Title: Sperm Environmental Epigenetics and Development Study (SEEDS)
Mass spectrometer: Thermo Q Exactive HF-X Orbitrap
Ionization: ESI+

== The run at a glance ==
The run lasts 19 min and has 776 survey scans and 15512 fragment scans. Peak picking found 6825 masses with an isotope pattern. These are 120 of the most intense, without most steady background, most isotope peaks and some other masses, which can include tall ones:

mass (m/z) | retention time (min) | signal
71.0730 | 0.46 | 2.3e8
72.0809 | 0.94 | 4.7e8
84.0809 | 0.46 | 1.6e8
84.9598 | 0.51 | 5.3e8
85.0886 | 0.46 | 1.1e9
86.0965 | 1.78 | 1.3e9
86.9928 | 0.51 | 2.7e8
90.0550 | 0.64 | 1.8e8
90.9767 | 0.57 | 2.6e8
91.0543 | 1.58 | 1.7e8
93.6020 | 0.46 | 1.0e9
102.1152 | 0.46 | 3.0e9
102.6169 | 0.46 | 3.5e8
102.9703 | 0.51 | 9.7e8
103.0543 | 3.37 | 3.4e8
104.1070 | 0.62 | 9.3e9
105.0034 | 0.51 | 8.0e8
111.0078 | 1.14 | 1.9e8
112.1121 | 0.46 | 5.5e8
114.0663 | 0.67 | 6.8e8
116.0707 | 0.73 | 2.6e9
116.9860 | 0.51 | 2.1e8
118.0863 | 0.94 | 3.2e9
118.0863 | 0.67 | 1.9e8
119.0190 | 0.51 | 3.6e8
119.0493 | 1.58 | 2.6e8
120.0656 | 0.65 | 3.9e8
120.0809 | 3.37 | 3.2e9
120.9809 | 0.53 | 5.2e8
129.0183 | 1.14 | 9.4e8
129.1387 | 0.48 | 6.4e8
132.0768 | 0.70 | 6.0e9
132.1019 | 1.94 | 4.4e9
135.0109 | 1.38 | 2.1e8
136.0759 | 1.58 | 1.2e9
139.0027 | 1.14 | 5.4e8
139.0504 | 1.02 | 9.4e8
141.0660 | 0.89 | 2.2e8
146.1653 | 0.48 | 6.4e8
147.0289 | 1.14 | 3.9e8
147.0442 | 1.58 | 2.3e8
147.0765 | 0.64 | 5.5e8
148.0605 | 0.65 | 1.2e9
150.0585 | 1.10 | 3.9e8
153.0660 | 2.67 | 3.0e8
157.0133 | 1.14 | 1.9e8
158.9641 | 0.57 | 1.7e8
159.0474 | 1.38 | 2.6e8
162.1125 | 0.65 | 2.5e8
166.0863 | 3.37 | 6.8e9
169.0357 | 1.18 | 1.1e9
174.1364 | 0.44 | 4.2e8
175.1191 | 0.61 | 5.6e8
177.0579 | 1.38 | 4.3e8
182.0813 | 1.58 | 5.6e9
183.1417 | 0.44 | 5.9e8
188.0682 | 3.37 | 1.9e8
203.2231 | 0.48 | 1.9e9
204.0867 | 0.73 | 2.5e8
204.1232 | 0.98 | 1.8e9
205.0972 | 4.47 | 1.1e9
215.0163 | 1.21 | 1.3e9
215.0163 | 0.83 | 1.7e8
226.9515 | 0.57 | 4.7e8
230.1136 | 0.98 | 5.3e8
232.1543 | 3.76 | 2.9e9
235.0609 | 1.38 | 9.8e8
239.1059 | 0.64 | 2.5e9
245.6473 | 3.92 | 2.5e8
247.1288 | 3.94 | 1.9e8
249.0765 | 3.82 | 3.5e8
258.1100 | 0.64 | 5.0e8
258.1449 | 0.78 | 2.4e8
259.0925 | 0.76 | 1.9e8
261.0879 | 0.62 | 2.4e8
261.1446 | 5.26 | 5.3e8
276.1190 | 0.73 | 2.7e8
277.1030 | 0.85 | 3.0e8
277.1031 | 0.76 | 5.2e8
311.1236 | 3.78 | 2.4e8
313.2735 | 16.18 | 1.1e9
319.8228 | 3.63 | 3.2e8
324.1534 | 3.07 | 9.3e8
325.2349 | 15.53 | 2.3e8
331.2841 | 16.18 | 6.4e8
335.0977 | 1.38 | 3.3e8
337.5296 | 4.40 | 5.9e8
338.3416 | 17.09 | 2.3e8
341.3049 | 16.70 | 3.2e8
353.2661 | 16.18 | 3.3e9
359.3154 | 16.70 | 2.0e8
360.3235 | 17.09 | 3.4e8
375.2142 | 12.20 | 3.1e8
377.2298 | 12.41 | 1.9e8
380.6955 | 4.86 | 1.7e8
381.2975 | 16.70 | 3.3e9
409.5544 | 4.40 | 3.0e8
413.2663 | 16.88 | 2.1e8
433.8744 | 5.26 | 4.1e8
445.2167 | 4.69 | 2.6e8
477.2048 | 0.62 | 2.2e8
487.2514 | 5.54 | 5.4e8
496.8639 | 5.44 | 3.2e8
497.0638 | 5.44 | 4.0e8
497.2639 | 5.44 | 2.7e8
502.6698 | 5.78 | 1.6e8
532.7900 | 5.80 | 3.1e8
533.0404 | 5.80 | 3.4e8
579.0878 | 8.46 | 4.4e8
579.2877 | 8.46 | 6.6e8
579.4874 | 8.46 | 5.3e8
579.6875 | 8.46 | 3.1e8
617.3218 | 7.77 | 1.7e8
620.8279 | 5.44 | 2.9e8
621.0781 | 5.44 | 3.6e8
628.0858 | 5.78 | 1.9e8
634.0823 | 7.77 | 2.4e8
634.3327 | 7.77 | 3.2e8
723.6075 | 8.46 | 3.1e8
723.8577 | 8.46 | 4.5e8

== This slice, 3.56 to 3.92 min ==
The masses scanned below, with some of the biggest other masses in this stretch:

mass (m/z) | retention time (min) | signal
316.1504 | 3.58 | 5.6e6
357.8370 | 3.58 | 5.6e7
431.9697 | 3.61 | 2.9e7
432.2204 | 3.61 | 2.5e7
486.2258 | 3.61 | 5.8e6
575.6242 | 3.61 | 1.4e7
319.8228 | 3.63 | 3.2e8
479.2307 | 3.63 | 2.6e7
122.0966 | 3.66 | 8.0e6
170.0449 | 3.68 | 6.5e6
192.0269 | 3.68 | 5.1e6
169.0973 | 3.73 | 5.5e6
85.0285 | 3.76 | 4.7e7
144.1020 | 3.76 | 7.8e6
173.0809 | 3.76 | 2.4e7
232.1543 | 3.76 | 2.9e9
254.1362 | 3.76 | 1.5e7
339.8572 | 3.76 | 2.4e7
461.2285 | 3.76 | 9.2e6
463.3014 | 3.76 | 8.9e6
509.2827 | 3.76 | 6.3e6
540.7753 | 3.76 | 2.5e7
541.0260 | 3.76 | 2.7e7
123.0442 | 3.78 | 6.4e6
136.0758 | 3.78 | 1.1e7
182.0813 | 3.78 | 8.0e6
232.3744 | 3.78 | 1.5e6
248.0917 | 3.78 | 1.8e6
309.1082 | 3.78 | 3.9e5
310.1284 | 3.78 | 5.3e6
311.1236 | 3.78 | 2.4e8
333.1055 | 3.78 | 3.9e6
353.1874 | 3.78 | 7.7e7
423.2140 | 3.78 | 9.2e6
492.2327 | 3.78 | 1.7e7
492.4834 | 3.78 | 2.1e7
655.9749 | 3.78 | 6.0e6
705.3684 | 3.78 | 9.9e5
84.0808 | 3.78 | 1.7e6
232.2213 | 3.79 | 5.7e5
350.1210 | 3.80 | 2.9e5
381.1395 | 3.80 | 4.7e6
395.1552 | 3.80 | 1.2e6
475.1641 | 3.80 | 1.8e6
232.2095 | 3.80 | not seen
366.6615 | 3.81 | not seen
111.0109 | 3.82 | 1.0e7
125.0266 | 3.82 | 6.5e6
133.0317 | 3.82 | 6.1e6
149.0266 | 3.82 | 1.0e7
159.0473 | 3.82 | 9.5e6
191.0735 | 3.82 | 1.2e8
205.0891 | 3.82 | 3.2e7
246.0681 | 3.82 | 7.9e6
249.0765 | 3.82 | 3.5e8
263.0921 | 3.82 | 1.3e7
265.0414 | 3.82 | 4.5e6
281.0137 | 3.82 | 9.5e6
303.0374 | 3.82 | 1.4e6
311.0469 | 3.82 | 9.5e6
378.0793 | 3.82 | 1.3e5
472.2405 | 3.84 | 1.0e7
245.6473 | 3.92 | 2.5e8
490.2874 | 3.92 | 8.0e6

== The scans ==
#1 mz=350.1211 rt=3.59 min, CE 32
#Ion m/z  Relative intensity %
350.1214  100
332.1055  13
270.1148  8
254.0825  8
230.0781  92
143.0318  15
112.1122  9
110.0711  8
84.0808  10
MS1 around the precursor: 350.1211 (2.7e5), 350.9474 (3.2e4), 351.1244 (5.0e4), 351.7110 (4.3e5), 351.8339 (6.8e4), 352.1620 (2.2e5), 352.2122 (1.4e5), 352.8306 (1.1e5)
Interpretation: Ion C15H21NNaO7+, likely [M+Na]+ of C15H21NO7; structure open. Class: Carboxylic acids and derivatives.
Structure candidates for C15H21NO7 [M+Na]+, most likely first:
- 0.19 O=CC(NC(Cc1ccccc1)C(=O)O)C(O)C(O)C(O)CO
- 0.81 other
Assigned peaks:
- 84.0808 C5H10N+
- 112.1122 C7H14N+
- 143.0318 C4H8NaO4+
- 230.0781 C11H13NNaO3+ (loss of C4H8O4)
- 350.1214 precursor

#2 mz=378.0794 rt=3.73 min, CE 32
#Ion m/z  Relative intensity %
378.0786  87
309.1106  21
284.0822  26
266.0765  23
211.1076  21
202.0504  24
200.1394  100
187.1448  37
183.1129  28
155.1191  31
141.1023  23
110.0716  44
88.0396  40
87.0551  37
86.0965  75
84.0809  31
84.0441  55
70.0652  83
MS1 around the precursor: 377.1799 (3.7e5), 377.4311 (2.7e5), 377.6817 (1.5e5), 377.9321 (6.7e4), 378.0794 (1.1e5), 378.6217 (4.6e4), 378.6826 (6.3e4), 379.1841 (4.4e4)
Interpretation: Fragments with one fitting formula: 141.1023 C7H13N2O+, 110.0716 C5H8N3+, 88.0396 C3H6NO2+, 87.0551 C3H7N2O+, 86.0965 C5H12N+, 84.0809 C5H10N+, 84.0441 C4H6NO+, 70.0652 C4H8N+. Commonly read as 110.0716 (histidine immonium), 86.0965 (leucine or isoleucine immonium), 84.0809 (lysine or pipecolate immonium), though other structures fit. Candidate ion formulas, none certain: C9H18N5NaO8P+ 0.17; C13H20N3O6S2+ 0.11. The spectrum may be mixed.

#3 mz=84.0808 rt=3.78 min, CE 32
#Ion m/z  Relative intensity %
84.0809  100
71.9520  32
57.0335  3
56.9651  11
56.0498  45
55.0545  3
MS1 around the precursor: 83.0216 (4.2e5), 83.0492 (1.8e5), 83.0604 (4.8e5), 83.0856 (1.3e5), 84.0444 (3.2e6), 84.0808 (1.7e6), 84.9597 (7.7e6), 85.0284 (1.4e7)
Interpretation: The ion is C5H10N+. This scan alone may not settle the call. The spectrum may be mixed.
Structure candidates for C5H11NO [M+H-H2O]+, most likely first:
- 0.08 N-Butylformamide, CCCCNC=O
- 0.04 Pentanamide, CCCCC(N)=O
- 0.03 N-Isobutylformamide, CC(C)CNC=O
- 0.03 Diethylformamide, CCN(C=O)CC
- 0.82 other
Assigned peaks:
- 55.0545 C4H7+ (loss of CH3N)
- 56.0498 C3H6N+ (loss of C2H4)
- 84.0809 precursor

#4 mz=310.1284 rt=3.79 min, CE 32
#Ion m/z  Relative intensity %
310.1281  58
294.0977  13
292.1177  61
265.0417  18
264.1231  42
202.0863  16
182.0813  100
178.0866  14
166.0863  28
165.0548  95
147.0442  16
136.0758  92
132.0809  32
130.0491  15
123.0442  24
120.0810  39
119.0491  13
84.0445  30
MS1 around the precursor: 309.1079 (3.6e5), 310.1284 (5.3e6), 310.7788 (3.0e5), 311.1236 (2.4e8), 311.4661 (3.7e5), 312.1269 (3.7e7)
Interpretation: The ion is C15H20NO6+. Class: Carboxylic acids and derivatives.
Assigned peaks:
- 84.0445 C4H6NO+
- 119.0491 C8H7O+ (loss of C7H13NO5)
- 120.0810 C8H10N+ (loss of C7H10O6)
- 123.0442 C7H7O2+ (loss of C8H13NO4)
- 130.0491 C5H8NO3+ (loss of C10H12O3)
- 132.0809 C9H10N+ (loss of C6H10O6)
- 136.0758 C8H10NO+ (loss of C7H10O5)
- 147.0442 C9H7O2+ (loss of C6H13NO4)
- 165.0548 C9H9O3+ (loss of C6H11NO3)
- 166.0863 C9H12NO2+ (loss of C6H8O4)
- 178.0866 C10H12NO2+ (loss of C5H8O4)
- 182.0813 C9H12NO3+ (loss of C6H8O3)
- 202.0863 C12H12NO2+ (loss of C3H8O4)
- 264.1231 C14H18NO4+ (loss of CH2O2)
- 292.1177 C15H18NO5+ (loss of H2O)
- 294.0977 C14H16NO6+ (loss of CH4)
- 310.1281 precursor

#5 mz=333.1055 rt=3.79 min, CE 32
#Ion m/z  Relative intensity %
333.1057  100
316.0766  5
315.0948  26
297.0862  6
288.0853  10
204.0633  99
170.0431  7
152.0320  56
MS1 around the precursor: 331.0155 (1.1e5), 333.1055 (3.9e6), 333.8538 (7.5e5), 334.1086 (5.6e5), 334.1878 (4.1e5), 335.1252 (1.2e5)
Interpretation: Tentatively Glutamyltyrosine, NC(CCC(=O)NC(Cc1ccc(O)cc1)C(=O)O)C(=O)O or a related isomer (C14H18N2O6, [M+Na]+). Class: Carboxylic acids and derivatives.
Structure candidates for C14H18N2O6 [M+Na]+, most likely first:
- 0.13 Glutamyltyrosine, NC(CCC(=O)NC(Cc1ccc(O)cc1)C(=O)O)C(=O)O
- 0.06 NC(CCC(=O)OC(=O)C(N)Cc1ccc(O)cc1)C(=O)O
- 0.81 other
Assigned peaks:
- 152.0320 C5H7NNaO3+ (loss of C9H11NO3)
- 170.0431 C5H9NNaO4+ (loss of C9H9NO2)
- 204.0633 C9H11NNaO3+ (loss of C5H7NO3)
- 288.0853 C13H15NNaO5+ (loss of CH3NO)
- 315.0948 C14H16N2NaO5+ (loss of H2O)
- 333.1057 precursor

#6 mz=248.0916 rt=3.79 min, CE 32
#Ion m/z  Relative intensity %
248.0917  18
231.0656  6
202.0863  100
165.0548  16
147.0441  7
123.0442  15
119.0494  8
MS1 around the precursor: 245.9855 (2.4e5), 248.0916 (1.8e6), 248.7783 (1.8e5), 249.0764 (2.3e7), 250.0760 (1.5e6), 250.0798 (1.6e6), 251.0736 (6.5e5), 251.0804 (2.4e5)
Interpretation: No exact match. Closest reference: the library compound, O=C(O)C(Cc1ccc(O)cc1)Nc1ccc(O)cc1 ([M+H]+ 274.1074), shifted by -26.0157 (-C2H2). So [M+H]+ of C13H13NO4. The scaffold is a hypothesis.
Assigned peaks:
- 119.0494 C8H7O+ (loss of C5H7NO3)
- 123.0442 C7H7O2+ (loss of C6H7NO2)
- 147.0441 C9H7O2+ (loss of C4H7NO2)
- 165.0548 C9H9O3+ (loss of C4H5NO)
- 202.0863 C12H12NO2+ (loss of CH2O2)
- 248.0917 precursor

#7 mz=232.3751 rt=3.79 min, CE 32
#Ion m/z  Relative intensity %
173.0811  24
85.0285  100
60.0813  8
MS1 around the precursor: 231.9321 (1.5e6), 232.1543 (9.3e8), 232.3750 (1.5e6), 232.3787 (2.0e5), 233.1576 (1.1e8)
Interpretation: Unknown. The spectrum may be mixed.

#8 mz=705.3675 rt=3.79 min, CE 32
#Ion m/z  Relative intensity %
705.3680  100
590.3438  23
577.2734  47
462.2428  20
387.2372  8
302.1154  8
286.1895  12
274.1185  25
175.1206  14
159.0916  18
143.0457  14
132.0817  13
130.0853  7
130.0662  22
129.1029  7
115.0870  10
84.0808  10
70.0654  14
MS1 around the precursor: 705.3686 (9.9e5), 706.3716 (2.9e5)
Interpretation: Fragments with one fitting formula: 159.0916 C10H11N2+, 143.0457 C5H7N2O3+, 129.1029 C6H13N2O+, 115.0870 C5H11N2O+, 84.0808 C5H10N+, 70.0654 C4H8N+. Commonly read as 159.0916 (tryptophan immonium), 84.0808 (lysine or pipecolate immonium), 70.0654 (proline immonium), though other structures fit.

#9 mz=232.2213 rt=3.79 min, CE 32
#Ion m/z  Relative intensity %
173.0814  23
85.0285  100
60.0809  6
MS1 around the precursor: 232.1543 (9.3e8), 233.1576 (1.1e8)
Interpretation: Unassigned. The spectrum may be mixed.

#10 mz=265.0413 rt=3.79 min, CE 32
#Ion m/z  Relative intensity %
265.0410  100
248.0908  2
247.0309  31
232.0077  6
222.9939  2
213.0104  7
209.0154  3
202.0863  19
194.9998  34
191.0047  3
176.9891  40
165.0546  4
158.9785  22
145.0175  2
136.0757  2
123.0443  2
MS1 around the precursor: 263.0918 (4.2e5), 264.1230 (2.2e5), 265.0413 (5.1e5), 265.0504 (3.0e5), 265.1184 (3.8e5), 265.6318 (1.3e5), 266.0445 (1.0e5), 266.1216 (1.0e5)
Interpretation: Precursor loses H2O to 247.0309. Candidate ion formulas, none certain: C16H10O2P+ 0.38. The spectrum may be mixed.

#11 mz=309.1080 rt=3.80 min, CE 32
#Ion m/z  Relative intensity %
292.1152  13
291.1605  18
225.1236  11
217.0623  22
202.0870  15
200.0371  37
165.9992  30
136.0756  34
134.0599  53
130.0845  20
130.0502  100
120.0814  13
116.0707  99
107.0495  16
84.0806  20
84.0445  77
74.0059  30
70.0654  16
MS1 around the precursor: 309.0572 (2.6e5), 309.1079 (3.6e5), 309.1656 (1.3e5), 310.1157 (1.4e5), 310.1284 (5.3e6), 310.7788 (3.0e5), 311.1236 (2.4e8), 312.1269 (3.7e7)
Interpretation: Tentative composition C14H17N2O6+. Class: Carboxylic acids and derivatives. The spectrum may be mixed.
Assigned peaks:
- 70.0654 C4H8N+
- 84.0445 C4H6NO+
- 84.0806 C5H10N+
- 107.0495 C7H7O+
- 116.0707 C5H10NO2+ (loss of C9H7NO4)
- 120.0814 C8H10N+ (loss of C6H7NO6)
- 130.0502 C5H8NO3+ (loss of C9H9NO3)
- 134.0599 C8H8NO+ (loss of C6H9NO5)
- 136.0756 C8H10NO+ (loss of C6H7NO5)
- 202.0870 C12H12NO2+ (loss of C2H5NO4)
- 225.1236 C11H17N2O3+ (loss of C3O3)

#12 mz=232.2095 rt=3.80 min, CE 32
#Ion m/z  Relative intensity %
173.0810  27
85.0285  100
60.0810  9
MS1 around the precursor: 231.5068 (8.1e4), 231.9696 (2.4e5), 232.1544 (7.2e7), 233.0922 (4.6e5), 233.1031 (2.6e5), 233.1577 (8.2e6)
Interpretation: Fragments with one fitting formula: 60.0810 C3H10N+.

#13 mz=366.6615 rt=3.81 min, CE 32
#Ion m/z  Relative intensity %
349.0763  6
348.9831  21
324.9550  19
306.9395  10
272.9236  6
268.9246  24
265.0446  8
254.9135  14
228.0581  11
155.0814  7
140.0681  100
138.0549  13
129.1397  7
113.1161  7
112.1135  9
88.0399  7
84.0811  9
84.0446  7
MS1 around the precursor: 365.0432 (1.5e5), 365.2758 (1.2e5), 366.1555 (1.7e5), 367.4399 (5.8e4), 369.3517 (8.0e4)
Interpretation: Fragments with one fitting formula: 155.0814 C7H11N2O2+, 138.0549 C7H8NO2+, 88.0399 C3H6NO2+, 84.0811 C5H10N+, 84.0446 C4H6NO+.

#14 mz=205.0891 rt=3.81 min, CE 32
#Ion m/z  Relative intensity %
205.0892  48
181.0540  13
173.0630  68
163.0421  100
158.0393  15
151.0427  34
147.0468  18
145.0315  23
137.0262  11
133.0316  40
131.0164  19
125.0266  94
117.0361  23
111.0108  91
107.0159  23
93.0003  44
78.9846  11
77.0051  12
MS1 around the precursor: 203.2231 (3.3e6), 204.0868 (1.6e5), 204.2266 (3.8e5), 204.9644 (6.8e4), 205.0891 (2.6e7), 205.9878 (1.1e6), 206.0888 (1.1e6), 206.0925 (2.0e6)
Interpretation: Formula only (level 4): ion C9H17O3S+; adduct uncertain.
Assigned peaks:
- 77.0051 C2H5OS+ (loss of C7H12O2)
- 78.9846 CH3O2S+ (loss of C8H14O)
- 93.0003 C2H5O2S+ (loss of C7H12O)
- 107.0159 C3H7O2S+ (loss of C6H10O)
- 111.0108 C2H7O3S+ (loss of C7H10)
- 117.0361 C5H9OS+ (loss of C4H8O2)
- 125.0266 C3H9O3S+ (loss of C6H8)
- 131.0164 C5H7O2S+ (loss of C4H10O)
- 133.0316 C5H9O2S+ (loss of C4H8O)
- 137.0262 C4H9O3S+ (loss of C5H8)
- 145.0315 C6H9O2S+ (loss of C3H8O)
- 147.0468 C6H11O2S+ (loss of C3H6O)
- 151.0427 C5H11O3S+ (loss of C4H6)
- 163.0421 C6H11O3S+ (loss of C3H6)
- 173.0630 C8H13O2S+ (loss of CH4O)
- 205.0892 precursor

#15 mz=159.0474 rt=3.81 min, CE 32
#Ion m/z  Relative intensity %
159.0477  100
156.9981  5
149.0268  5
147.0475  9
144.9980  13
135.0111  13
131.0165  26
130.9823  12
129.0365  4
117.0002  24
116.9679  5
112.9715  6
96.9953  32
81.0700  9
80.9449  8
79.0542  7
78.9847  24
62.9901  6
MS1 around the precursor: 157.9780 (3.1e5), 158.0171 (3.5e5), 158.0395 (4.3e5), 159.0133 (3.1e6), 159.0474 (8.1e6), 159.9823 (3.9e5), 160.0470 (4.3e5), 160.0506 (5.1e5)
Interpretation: Precursor loses C2H4 to 131.0165, CH2O to 129.0365, C3H6 to 117.0002. Fragments with one fitting formula: 81.0700 C6H9+, 79.0542 C6H7+.

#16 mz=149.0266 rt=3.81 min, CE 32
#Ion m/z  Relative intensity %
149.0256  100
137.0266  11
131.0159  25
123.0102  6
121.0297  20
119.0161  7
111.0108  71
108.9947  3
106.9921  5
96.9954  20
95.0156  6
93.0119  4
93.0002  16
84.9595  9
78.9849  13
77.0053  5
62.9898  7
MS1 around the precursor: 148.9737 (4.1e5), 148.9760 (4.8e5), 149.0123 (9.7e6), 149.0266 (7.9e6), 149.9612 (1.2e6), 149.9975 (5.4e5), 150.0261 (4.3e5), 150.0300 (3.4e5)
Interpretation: Tentative composition C5H9O3S+. The spectrum may be mixed.
Assigned peaks:
- 62.9898 CH3OS+ (loss of C4H6O2)
- 77.0053 C2H5OS+ (loss of C3H4O2)
- 78.9849 CH3O2S+ (loss of C4H6O)
- 93.0002 C2H5O2S+ (loss of C3H4O)
- 95.0156 C2H7O2S+ (loss of C3H2O)
- 96.9954 CH5O3S+ (loss of C4H4)
- 108.9947 C2H5O3S+ (loss of C3H4)
- 111.0108 C2H7O3S+ (loss of C3H2)
- 119.0161 C4H7O2S+ (loss of CH2O)
- 123.0102 C3H7O3S+ (loss of C2H2)
- 131.0159 C5H7O2S+ (loss of H2O)
- 149.0256 precursor

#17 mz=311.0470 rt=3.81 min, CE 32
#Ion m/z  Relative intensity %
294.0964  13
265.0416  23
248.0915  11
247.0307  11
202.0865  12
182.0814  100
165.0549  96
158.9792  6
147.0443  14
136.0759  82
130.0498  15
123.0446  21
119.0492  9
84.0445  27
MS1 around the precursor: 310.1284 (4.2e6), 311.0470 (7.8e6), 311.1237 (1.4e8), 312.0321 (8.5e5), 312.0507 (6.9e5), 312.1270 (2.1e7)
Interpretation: Fragments with one fitting formula: 130.0498 C5H8NO3+, 84.0445 C4H6NO+. Commonly read as 84.0445 (glutamate or glutamine fragment), though other structures fit. The spectrum may be mixed.

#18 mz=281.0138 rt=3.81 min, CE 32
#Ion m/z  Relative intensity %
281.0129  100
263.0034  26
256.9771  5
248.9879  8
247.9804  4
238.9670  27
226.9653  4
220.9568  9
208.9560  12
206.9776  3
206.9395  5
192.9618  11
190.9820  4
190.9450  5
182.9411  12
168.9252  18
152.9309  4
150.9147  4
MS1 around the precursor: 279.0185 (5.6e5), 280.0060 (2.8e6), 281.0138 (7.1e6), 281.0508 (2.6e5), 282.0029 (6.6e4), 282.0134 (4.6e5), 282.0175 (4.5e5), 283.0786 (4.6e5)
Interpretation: Likely inorganic or metal-containing ion.

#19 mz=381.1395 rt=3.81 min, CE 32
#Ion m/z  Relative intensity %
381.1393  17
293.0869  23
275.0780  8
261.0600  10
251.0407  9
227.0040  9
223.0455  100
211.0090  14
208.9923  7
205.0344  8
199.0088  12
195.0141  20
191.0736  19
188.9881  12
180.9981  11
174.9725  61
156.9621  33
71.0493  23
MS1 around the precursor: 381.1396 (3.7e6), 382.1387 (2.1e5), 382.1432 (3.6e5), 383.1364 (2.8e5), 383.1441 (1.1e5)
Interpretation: Candidate ion formulas, none certain: C15H25O11+ 0.92. Assuming C15H25O11+: assigned product ions: 293.0869 C11H17O9+, 261.0600 C10H13O8+, 251.0407 C8H11O9+, 223.0455 C7H11O8+, 211.0090 C5H7O9+, 208.9923 C5H5O9+, 205.0344 C7H9O7+, 195.0141 C5H7O8+, 180.9981 C4H5O8+, 71.0493 C4H7O+.

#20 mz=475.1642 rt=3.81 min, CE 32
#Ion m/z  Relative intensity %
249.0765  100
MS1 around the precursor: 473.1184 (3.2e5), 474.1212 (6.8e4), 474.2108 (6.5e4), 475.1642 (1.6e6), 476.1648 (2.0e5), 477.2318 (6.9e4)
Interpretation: Candidate ion formulas, none certain: C16H28N4NaO11+ 0.19.

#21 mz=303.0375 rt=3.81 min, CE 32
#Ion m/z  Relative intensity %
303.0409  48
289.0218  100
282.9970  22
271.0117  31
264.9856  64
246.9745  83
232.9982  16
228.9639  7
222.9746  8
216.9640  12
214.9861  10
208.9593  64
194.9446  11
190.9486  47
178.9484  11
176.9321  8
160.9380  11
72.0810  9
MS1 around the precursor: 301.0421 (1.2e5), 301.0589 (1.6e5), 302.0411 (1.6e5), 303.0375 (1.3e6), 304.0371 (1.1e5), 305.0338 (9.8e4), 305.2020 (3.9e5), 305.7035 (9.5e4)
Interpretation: Precursor loses CH4O to 271.0117, C4H8 to 246.9745. Fragments with one fitting formula: 72.0810 C4H10N+. Candidate ion formulas, none certain: C14H17Cl2OS+ 0.10.

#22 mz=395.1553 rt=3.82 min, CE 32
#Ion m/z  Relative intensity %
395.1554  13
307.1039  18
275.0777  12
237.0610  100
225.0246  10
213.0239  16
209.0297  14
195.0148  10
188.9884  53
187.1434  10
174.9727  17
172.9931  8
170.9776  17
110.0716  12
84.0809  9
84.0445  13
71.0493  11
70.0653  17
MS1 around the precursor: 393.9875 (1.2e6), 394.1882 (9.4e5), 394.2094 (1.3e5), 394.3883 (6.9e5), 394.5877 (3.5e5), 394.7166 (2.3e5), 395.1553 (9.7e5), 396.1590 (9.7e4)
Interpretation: Precursor loses C12H20O10 to 71.0493. Fragments with one fitting formula: 110.0716 C5H8N3+, 84.0809 C5H10N+, 84.0445 C4H6NO+, 71.0493 C4H7O+, 70.0653 C4H8N+. Commonly read as 70.0653 (proline immonium), though other structures fit.

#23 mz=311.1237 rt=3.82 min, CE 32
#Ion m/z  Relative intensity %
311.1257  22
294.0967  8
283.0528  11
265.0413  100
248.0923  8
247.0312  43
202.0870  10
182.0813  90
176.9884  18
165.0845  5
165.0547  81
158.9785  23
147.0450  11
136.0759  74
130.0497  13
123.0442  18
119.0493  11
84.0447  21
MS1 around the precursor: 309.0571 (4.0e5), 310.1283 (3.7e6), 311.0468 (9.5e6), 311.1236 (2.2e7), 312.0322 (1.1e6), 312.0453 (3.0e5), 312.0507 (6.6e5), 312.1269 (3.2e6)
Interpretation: Comes out with scan 5, and the two masses fit one molecule, C14H18N2O6, as [M+Na]+ there and [M+H]+ here. Tentatively Glutamyltyrosine, NC(CCC(=O)NC(Cc1ccc(O)cc1)C(=O)O)C(=O)O (C14H18N2O6, [M+H]+). Class: Carboxylic acids and derivatives.
Structure candidates for C14H18N2O6 [M+H]+, most likely first:
- 0.52 Glutamyltyrosine, NC(CCC(=O)NC(Cc1ccc(O)cc1)C(=O)O)C(=O)O
- 0.48 other
Assigned peaks:
- 84.0447 C4H6NO+
- 119.0493 C8H7O+ (loss of C6H12N2O5)
- 123.0442 C7H7O2+ (loss of C7H12N2O4)
- 130.0497 C5H8NO3+ (loss of C9H11NO3)
- 136.0759 C8H10NO+ (loss of C6H9NO5)
- 147.0450 C9H7O2+ (loss of C5H12N2O4)
- 165.0547 C9H9O3+ (loss of C5H10N2O3)
- 182.0813 C9H12NO3+ (loss of C5H7NO3)
- 202.0870 C12H12NO2+ (loss of C2H7NO4)
- 248.0923 C13H14NO4+ (loss of CH5NO2)
- 294.0967 C14H16NO6+ (loss of NH3)
- 311.1257 precursor

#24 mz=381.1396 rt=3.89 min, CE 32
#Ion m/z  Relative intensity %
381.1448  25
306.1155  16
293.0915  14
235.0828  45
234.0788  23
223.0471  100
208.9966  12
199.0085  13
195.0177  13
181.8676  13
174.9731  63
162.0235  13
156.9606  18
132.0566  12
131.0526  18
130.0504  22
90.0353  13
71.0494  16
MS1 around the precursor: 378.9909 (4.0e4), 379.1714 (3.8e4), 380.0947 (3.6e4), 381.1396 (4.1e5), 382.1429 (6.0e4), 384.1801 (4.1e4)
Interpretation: Precursor loses C6H10O4 to 235.0828. Fragments with one fitting formula: 130.0504 C5H8NO3+, 71.0494 C4H7O+.

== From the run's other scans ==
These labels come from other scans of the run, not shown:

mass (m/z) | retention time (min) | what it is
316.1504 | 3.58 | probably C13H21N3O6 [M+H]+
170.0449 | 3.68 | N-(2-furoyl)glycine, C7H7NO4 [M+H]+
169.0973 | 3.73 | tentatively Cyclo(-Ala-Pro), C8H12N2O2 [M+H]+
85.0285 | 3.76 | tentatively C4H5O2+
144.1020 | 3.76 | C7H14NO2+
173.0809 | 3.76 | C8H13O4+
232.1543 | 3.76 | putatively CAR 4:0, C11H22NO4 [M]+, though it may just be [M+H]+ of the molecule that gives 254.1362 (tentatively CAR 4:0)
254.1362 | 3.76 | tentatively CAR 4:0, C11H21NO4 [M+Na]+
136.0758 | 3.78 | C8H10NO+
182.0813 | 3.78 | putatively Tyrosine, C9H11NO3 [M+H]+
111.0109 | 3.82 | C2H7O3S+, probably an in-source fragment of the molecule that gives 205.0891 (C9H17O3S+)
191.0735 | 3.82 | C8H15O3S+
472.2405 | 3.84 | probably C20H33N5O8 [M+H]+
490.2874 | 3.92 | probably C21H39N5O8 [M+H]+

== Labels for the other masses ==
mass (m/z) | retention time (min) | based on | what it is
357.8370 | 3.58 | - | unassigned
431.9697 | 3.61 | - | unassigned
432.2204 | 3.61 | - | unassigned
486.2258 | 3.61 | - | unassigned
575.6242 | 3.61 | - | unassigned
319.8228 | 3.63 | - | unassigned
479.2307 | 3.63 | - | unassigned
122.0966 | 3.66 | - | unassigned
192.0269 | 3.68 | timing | probably [M+Na]+ of the molecule that gives 170.0449 (N-(2-furoyl)glycine)
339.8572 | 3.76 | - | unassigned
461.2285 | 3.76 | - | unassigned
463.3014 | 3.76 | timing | probably [2M+H]+ of the molecule that gives 254.1362 (tentatively CAR 4:0)
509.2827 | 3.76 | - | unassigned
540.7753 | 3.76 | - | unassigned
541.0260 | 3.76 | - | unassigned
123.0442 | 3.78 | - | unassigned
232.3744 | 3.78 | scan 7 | unassigned
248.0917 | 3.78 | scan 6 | probably C13H13NO4 [M+H]+
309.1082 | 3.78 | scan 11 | tentatively C14H17N2O6+ (the spectrum may be mixed)
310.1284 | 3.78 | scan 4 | C15H20NO6+
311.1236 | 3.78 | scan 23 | tentatively Glutamyltyrosine, C14H18N2O6 [M+H]+
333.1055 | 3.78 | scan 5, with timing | probably [M+Na]+ of the molecule that gives 311.1236 (tentatively Glutamyltyrosine)
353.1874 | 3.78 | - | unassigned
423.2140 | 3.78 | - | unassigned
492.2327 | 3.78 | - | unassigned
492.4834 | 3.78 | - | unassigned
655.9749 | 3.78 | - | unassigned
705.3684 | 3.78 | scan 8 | unassigned
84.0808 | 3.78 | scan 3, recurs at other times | probably C5H10N+ (the spectrum may be mixed) (perhaps background, or a peak's tail)
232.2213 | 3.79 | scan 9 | unassigned
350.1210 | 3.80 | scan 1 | probably C15H21NO7 [M+Na]+
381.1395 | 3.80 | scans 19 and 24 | unassigned
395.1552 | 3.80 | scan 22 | unassigned
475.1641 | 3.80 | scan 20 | unassigned
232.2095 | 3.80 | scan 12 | unassigned
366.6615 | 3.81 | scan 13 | unassigned
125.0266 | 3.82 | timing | probably an in-source fragment of the molecule that gives 205.0891 (C9H17O3S+)
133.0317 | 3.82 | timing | probably an in-source fragment of the molecule that gives 205.0891 (C9H17O3S+)
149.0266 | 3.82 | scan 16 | tentatively C5H9O3S+ (the spectrum may be mixed)
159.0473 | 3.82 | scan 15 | unassigned
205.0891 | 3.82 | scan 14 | C9H17O3S+
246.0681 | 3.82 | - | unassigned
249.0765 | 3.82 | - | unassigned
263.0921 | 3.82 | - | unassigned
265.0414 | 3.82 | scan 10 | unassigned
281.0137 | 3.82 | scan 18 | probably an inorganic or metal-containing ion
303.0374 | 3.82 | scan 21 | unassigned
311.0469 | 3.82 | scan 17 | unassigned
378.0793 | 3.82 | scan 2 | unassigned
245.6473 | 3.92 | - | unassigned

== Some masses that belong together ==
- At 3.68 min, 2 masses probably come from one molecule, N-(2-furoyl)glycine (C7H7NO4): 170.0449 [M+H]+ and 192.0269 [M+Na]+.
- At 3.76 min, 2 masses probably come from one molecule, tentatively CAR 4:0 (C11H21NO4): 254.1362 [M+Na]+ and 463.3014 [2M+H]+.
- At 3.78 min, 2 masses probably come from one molecule, tentatively Glutamyltyrosine (C14H18N2O6): 311.1236 [M+H]+ and 333.1055 [M+Na]+.